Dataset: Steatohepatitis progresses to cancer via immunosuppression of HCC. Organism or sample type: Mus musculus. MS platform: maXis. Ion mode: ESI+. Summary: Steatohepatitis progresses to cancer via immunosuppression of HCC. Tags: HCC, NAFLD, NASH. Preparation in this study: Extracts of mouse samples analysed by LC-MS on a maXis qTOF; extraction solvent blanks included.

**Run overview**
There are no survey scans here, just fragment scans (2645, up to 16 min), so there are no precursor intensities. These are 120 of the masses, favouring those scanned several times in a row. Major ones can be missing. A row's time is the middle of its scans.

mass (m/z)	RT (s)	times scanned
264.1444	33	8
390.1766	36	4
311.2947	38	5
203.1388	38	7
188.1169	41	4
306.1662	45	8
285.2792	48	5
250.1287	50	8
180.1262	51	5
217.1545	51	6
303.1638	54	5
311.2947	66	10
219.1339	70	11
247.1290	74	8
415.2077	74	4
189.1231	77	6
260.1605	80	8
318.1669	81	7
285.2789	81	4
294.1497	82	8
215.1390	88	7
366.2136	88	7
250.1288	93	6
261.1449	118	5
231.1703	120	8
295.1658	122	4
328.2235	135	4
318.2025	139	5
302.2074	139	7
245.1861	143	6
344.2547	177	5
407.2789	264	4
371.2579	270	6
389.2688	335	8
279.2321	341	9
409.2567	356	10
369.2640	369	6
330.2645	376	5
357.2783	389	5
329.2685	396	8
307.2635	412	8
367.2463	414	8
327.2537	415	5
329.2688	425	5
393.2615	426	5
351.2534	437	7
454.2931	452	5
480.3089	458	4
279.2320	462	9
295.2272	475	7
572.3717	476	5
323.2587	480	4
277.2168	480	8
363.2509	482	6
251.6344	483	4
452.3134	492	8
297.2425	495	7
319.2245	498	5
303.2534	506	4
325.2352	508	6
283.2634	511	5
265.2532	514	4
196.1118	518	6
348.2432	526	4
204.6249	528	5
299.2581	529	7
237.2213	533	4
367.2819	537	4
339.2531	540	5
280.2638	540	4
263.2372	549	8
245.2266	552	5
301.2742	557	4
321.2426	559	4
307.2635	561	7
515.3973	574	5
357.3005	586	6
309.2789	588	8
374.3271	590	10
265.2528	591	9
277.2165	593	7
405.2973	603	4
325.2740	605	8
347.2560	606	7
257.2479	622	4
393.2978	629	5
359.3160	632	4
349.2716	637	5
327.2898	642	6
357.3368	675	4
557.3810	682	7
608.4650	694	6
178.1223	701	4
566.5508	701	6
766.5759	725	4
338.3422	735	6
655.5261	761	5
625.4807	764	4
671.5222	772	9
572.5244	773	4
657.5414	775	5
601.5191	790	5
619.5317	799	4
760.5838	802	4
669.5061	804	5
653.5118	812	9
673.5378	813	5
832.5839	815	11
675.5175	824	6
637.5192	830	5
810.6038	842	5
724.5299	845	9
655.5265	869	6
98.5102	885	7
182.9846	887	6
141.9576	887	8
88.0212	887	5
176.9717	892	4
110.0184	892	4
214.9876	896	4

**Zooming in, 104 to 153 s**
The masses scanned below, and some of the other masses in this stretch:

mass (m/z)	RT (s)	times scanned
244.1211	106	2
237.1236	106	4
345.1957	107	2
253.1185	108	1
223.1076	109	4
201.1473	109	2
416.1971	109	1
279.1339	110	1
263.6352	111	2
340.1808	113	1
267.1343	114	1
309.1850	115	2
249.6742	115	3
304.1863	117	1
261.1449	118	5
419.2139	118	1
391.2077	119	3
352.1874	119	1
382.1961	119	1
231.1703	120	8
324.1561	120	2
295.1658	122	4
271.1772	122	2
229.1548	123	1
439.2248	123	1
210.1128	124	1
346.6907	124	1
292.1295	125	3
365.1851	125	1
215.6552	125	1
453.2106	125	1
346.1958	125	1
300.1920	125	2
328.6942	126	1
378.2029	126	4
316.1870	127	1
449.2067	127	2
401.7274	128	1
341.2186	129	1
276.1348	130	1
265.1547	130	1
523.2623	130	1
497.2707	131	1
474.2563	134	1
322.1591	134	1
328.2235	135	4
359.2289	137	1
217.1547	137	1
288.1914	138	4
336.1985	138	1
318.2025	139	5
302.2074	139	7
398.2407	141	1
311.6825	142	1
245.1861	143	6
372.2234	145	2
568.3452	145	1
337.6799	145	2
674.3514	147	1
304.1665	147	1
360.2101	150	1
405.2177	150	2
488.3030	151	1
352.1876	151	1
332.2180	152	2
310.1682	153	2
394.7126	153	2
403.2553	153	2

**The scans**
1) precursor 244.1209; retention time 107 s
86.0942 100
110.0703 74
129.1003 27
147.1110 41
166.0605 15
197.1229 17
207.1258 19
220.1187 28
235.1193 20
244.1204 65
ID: Small ions: 110.0703 C5H8N3+.

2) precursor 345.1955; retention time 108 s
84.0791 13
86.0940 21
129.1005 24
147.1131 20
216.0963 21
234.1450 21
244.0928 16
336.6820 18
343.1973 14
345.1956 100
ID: No confident match or formula.

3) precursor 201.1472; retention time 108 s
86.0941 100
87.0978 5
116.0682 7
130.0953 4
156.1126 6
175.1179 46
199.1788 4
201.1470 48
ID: Ion formula probably C11H21O3+. May be an in-source fragment. Some main peaks are unassigned, so the spectrum may be mixed.

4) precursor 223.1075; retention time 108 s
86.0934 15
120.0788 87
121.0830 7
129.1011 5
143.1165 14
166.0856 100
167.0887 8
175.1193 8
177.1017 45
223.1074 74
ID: Likely Glycyl-phenylalanine, NCC(=O)NC(Cc1ccccc1)C(=O)O or a close isomer (C11H14N2O3, [M+H]+). Estimated probability 0.90. Class: Carboxylic acids and derivatives. This scan alone may not settle the call.
Fragment ions:
m/z 166.0856 C9H12NO2+
m/z 177.1017 C10H13N2O+
m/z 223.1074 C11H15N2O3+ (precursor)

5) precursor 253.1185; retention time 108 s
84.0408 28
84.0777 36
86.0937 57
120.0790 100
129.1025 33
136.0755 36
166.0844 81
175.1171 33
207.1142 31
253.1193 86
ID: Small ions: 136.0755 C8H10NO+, 129.1025 C6H13N2O+.

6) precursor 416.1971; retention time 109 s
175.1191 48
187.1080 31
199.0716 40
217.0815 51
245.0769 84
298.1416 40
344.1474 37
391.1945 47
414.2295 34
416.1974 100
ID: Not annotated.

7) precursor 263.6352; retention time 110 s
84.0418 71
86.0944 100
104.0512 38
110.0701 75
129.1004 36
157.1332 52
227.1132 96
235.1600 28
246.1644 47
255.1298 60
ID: Unassigned.

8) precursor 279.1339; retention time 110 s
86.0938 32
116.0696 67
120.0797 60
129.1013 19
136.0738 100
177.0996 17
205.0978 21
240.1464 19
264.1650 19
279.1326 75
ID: The ion is C14H19N2O4+. This scan alone may not settle the call.

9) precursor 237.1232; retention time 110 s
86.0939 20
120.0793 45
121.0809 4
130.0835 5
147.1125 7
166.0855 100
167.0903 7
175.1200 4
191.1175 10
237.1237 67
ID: Ion C12H17N2O3+, likely [M+H]+ of C12H16N2O3; structure open. This scan alone may not settle the call. Estimated probability 0.89.
Fragment ions:
m/z 120.0793 C8H10N+
m/z 166.0855 C9H12NO2+
m/z 191.1175 C11H15N2O+
m/z 237.1237 C12H17N2O3+ (precursor)

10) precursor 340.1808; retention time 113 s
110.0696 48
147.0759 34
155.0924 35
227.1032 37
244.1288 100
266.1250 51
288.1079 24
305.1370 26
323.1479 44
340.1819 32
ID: Small ions: 147.0759 C5H11N2O3+.

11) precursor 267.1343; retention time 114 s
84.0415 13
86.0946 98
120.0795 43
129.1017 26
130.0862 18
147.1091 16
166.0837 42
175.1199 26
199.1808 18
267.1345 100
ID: Ion formula probably C13H19N2O4+. This scan alone may not settle the call.

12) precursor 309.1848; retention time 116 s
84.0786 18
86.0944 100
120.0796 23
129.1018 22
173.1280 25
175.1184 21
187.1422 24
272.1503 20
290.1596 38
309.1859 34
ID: Small ions: 129.1018 C6H13N2O+, 120.0796 C8H10N+.

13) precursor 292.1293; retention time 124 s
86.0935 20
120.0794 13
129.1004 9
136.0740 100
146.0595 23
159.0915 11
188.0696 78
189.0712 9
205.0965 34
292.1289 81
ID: The ion is C14H18N3O4+. Estimated probability 0.99. Class: Carboxylic acids and derivatives.
Fragment ions:
m/z 120.0794 C8H10N+
m/z 146.0595 C9H8NO+
m/z 159.0915 C10H11N2+
m/z 188.0696 C11H10NO2+
m/z 205.0965 C11H13N2O2+
m/z 292.1289 C14H18N3O4+ (precursor)

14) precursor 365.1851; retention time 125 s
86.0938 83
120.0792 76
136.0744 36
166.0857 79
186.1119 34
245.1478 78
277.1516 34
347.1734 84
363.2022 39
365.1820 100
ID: Mass differences fit H2O to 347.1734.

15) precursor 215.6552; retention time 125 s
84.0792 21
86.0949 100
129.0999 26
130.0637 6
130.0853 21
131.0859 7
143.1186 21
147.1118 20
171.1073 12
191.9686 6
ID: Not annotated.

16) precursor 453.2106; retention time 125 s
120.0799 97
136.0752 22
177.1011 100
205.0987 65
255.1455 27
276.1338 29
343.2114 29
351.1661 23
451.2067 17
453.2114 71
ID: Small ions: 136.0752 C8H10NO+, 120.0799 C8H10N+.

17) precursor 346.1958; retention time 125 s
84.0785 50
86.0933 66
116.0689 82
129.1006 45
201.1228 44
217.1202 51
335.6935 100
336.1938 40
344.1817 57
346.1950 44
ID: Ion formula probably C15H28N3O6+. This scan alone may not settle the call.

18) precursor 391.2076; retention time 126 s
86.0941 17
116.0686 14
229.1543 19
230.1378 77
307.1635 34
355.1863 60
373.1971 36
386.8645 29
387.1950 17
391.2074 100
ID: Ion C17H31N2O8+, likely [M+H]+ of C17H30N2O8; structure open. Estimated probability 0.94. Class: Carboxylic acids and derivatives.
Fragment ions:
m/z 229.1543 C11H21N2O3+
m/z 230.1378 C11H20NO4+
m/z 307.1635 C16H23N2O4+
m/z 355.1863 C17H27N2O6+
m/z 373.1971 C17H29N2O7+
m/z 391.2074 C17H31N2O8+ (precursor)

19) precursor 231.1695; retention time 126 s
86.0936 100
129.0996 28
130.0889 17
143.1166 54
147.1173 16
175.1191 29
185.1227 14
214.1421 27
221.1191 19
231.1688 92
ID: Ion C11H23N2O3+, likely [M+H]+ of C11H22N2O3; structure open.

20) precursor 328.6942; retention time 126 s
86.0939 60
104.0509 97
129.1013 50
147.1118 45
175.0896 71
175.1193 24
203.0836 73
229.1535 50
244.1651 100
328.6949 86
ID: Unassigned.

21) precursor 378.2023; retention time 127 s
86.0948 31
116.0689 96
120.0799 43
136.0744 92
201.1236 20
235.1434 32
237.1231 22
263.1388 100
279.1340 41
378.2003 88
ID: Ion formula probably C19H28N3O5+. This scan alone may not settle the call. Estimated probability 0.71.
Chance of each structure for C19H27N3O5 [M+H]+:
Val-Tyr-Pro, CC(C)C(N)C(=O)NC(Cc1ccc(O)cc1)C(=O)N1CCCC1C(=O)O 0.24
Tyr-Val-Pro, CC(C)C(NC(=O)C(N)Cc1ccc(O)cc1)C(=O)N1CCCC1C(=O)O 0.03
not listed 0.73
Fragment ions:
m/z 120.0799 C8H10N+
m/z 136.0744 C8H10NO+
m/z 235.1434 C13H19N2O2+
m/z 237.1231 C12H17N2O3+
m/z 263.1388 C14H19N2O3+
m/z 279.1340 C14H19N2O4+
m/z 378.2003 C19H28N3O5+ (precursor)

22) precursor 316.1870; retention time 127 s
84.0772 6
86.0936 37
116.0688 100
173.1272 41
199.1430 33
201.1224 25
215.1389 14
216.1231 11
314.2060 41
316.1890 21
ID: Ion C14H26N3O5+, likely [M+H]+ of C14H25N3O5; structure open.

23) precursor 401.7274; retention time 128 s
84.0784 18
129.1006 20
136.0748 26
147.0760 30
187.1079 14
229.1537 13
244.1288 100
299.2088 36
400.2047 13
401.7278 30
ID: Small ions: 147.0760 C5H11N2O3+.

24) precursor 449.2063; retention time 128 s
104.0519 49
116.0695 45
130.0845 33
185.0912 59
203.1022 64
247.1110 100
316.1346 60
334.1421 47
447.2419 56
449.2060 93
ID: Tentatively CSCCC(NC(=O)C(NC(=O)C(N)C(C)O)C(C)O)C(=O)N1CCCC1C(=O)O or a related isomer (C18H32N4O7S, [M+H]+). Estimated probability 0.51. Class: Carboxylic acids and derivatives.
Chance of each structure for C18H32N4O7S [M+H]+:
CSCCC(NC(=O)C(NC(=O)C(N)C(C)O)C(C)O)C(=O)N1CCCC1C(=O)O 0.43
not listed 0.57
Fragment ions:
m/z 104.0519 C4H10NS+
m/z 116.0695 C5H10NO2+
m/z 185.0912 C8H13N2O3+
m/z 203.1022 C8H15N2O4+
m/z 247.1110 C10H19N2O3S+
m/z 316.1346 C16H20N4OS+•
m/z 334.1421 C13H24N3O5S+
m/z 449.2060 C18H33N4O7S+ (precursor)

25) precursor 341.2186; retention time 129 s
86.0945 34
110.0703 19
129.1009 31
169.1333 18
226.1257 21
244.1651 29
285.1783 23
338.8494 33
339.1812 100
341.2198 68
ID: Small ions: 169.1333 C9H17N2O+, 110.0703 C5H8N3+.

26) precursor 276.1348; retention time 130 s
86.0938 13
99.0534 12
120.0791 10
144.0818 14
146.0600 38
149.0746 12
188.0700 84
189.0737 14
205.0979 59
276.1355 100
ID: Unassigned.

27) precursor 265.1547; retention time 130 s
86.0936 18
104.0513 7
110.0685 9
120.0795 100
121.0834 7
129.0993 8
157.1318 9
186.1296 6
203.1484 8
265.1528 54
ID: Ion C14H21N2O3+, likely [M+H]+ of C14H20N2O3; structure open. This scan alone may not settle the call. Estimated probability 0.73.
Chance of each structure for C14H20N2O3 [M+H]+:
2-(5-aminopentanoylamino)-3-phenylpropanoic acid, NCCCCC(=O)NC(Cc1ccccc1)C(=O)O 0.15
Phenamide, CC(C)(N)CC(=O)NC(Cc1ccccc1)C(=O)O 0.07
2-(4-aminopentanoylamino)-3-phenylpropanoic acid, CC(N)CCC(=O)NC(Cc1ccccc1)C(=O)O 0.04
Valylphenylalanine, CC(C)C(N)C(=O)NC(Cc1ccccc1)C(=O)O 0.03
2-[(3-amino-2-methylbutanoyl)amino]-3-phenylpropanoic acid, CC(N)C(C)C(=O)NC(Cc1ccccc1)C(=O)O 0.03
not listed 0.68
Fragment ions:
m/z 120.0795 C8H10N+
m/z 265.1528 C14H21N2O3+ (precursor)

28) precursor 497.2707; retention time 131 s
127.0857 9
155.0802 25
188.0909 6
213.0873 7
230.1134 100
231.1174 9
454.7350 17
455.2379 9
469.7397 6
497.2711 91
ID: Tentatively CCC(C)C(NC(=O)C1CCCN1C(=O)CN)C(=O)N1CCCC1C(=O)NC(CC(N)=O)C(=O)O or a related isomer (C22H36N6O7, [M+H]+). Estimated probability 0.52. Class: Polypeptides.
Fragment ions:
m/z 127.0857 C6H11N2O+
m/z 155.0802 C7H11N2O2+
m/z 188.0909 C8H14NO4+
m/z 213.0873 C10H9N6+
m/z 230.1134 C9H16N3O4+
m/z 497.2711 C22H37N6O7+ (precursor)

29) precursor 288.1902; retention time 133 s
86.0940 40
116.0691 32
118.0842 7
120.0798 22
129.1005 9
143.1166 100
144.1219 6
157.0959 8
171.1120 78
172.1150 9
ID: Ion C13H26N3O4+, likely [M+H]+ of C13H25N3O4; structure open. This scan alone may not settle the call. Estimated probability 0.72.
Chance of each structure for C13H25N3O4 [M+H]+:
Ile-Gly-Val, CCC(C)C(N)C(=O)NCC(=O)NC(C(=O)O)C(C)C 0.10
Gly-Ile-Val, CCC(C)C(NC(=O)CN)C(=O)NC(C(=O)O)C(C)C 0.06
Gly-Leu-Val, CC(C)CC(NC(=O)CN)C(=O)NC(C(=O)O)C(C)C 0.04
Leu-Gly-Val, CC(C)CC(N)C(=O)NCC(=O)NC(C(=O)O)C(C)C 0.04
not listed 0.76
Fragment ions:
m/z 116.0691 C5H10NO2+
m/z 120.0798 C8H10N+
m/z 143.1166 C7H15N2O+
m/z 157.0959 C7H13N2O2+
m/z 171.1120 C8H15N2O2+

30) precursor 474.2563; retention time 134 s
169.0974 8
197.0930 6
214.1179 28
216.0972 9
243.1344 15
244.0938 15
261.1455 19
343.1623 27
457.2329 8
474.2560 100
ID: Ion C20H36N5O8+, likely [M+H]+ of C20H35N5O8; structure open. Estimated probability 0.95.
Chance of each structure for C20H35N5O8 [M+H]+:
CC(C)CC(NC(=O)C(CCC(=O)O)NC(=O)C(CC(N)=O)NC(=O)C(N)C(C)C)C(=O)O (in silico) 0.10
CCC(C)C(NC(=O)C(CCC(=O)O)NC(=O)C(CC(N)=O)NC(=O)C(N)C(C)C)C(=O)O (in silico) 0.05
not listed 0.85
Fragment ions:
m/z 169.0974 C8H13N2O2+
m/z 197.0930 C12H11N3+•
m/z 214.1179 C9H16N3O3+
m/z 216.0972 C8H14N3O4+
m/z 243.1344 C14H17N3O+•
m/z 261.1455 C14H19N3O2+•
m/z 474.2560 C20H36N5O8+ (precursor)

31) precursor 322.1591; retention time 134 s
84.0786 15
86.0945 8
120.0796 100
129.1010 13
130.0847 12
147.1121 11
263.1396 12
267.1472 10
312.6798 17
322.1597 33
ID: Small ions: 147.1121 C6H15N2O2+, 120.0796 C8H10N+.

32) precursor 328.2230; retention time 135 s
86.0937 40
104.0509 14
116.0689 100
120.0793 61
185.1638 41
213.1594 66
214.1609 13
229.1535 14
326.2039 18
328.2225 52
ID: The ion is C16H30N3O4+. This scan alone may not settle the call.

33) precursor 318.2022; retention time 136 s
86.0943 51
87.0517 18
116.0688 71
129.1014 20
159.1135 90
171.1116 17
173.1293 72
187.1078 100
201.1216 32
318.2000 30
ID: The ion is C14H28N3O5+. This scan alone may not settle the call.

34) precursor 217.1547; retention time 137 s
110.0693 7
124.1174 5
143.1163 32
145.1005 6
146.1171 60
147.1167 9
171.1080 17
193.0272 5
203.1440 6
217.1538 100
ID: Ion formula probably C10H21N2O3+. Estimated probability 0.53. Class: Carboxylic acids and derivatives.
Fragment ions:
m/z 143.1163 C7H15N2O+
m/z 146.1171 C7H16NO2+
m/z 217.1538 C10H21N2O3+ (precursor)

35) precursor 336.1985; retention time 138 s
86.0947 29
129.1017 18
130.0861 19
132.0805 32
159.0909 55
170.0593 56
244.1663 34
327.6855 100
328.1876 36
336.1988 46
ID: Small ions: 132.0805 C9H10N+, 130.0861 C6H12NO2+.

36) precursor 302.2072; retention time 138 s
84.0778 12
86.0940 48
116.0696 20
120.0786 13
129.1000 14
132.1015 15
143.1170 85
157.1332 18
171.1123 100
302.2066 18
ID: Ion C14H28N3O4+, likely [M+H]+ of C14H27N3O4; structure open. This scan alone may not settle the call. Estimated probability 0.91.
Fragment ions:
m/z 116.0696 C5H10NO2+
m/z 132.1015 C6H14NO2+
m/z 143.1170 C7H15N2O+
m/z 157.1332 C8H17N2O+
m/z 171.1123 C8H15N2O2+
m/z 302.2066 C14H28N3O4+ (precursor)

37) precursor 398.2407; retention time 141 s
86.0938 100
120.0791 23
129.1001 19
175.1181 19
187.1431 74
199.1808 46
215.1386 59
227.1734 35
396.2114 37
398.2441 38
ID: Unassigned.

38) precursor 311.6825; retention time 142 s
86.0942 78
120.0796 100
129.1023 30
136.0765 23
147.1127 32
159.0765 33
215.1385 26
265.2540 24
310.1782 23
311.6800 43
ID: No annotation.

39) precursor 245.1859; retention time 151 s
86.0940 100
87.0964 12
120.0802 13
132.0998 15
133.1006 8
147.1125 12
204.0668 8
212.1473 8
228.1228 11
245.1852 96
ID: Ion C12H25N2O3+, likely [M+H]+ of C12H24N2O3; structure open.

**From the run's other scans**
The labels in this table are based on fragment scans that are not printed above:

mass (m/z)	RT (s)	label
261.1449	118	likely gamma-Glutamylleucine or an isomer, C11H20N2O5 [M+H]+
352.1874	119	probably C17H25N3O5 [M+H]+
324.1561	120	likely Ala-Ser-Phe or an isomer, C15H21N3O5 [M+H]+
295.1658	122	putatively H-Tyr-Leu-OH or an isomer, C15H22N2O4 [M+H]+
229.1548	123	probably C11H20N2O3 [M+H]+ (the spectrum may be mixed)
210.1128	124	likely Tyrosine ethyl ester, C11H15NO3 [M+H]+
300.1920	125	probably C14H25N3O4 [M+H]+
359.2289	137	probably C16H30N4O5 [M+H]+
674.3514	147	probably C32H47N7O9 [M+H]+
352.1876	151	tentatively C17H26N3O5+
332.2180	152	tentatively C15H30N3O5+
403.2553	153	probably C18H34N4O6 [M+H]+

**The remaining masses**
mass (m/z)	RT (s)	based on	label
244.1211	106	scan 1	unknown
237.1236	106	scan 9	probably C12H16N2O3 [M+H]+
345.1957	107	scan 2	unknown
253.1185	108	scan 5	unknown
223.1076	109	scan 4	likely Glycyl-phenylalanine or an isomer, C11H14N2O3 [M+H]+
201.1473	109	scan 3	tentatively C11H21O3+ (the spectrum may be mixed)
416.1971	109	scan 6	unknown
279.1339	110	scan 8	probably C14H19N2O4+
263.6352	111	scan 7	unknown
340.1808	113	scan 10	unknown
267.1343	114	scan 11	tentatively C13H19N2O4+
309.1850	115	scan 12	unknown
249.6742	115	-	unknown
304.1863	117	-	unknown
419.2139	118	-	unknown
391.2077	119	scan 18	probably C17H30N2O8 [M+H]+
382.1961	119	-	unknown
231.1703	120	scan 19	probably C11H22N2O3 [M+H]+
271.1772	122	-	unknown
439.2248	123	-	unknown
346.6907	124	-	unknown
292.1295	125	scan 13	C14H18N3O4+
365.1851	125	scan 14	unknown
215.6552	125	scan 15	unknown
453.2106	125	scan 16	unknown
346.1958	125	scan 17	tentatively C15H28N3O6+
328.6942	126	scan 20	unknown
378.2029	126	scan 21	tentatively C19H28N3O5+
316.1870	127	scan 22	probably C14H25N3O5 [M+H]+
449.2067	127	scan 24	tentatively CSCCC(NC(=O)C(NC(=O)C(N)C(C)O)C(C)O)C(=O)N1CCCC1C(=O)O or an isomer, C18H32N4O7S [M+H]+
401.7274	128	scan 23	unknown
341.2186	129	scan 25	unknown
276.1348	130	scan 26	unknown
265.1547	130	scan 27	probably C14H20N2O3 [M+H]+
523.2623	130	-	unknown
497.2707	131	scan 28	tentatively CCC(C)C(NC(=O)C1CCCN1C(=O)CN)C(=O)N1CCCC1C(=O)NC(CC(N)=O)C(=O)O or an isomer, C22H36N6O7 [M+H]+
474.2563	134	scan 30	probably C20H35N5O8 [M+H]+
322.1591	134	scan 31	unknown
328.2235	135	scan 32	probably C16H30N3O4+
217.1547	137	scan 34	tentatively C10H21N2O3+
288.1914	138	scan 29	probably C13H25N3O4 [M+H]+
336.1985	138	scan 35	unknown
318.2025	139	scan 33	probably C14H28N3O5+
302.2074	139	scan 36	probably C14H27N3O4 [M+H]+
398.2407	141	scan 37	unknown
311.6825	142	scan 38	unknown
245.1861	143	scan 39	probably C12H24N2O3 [M+H]+
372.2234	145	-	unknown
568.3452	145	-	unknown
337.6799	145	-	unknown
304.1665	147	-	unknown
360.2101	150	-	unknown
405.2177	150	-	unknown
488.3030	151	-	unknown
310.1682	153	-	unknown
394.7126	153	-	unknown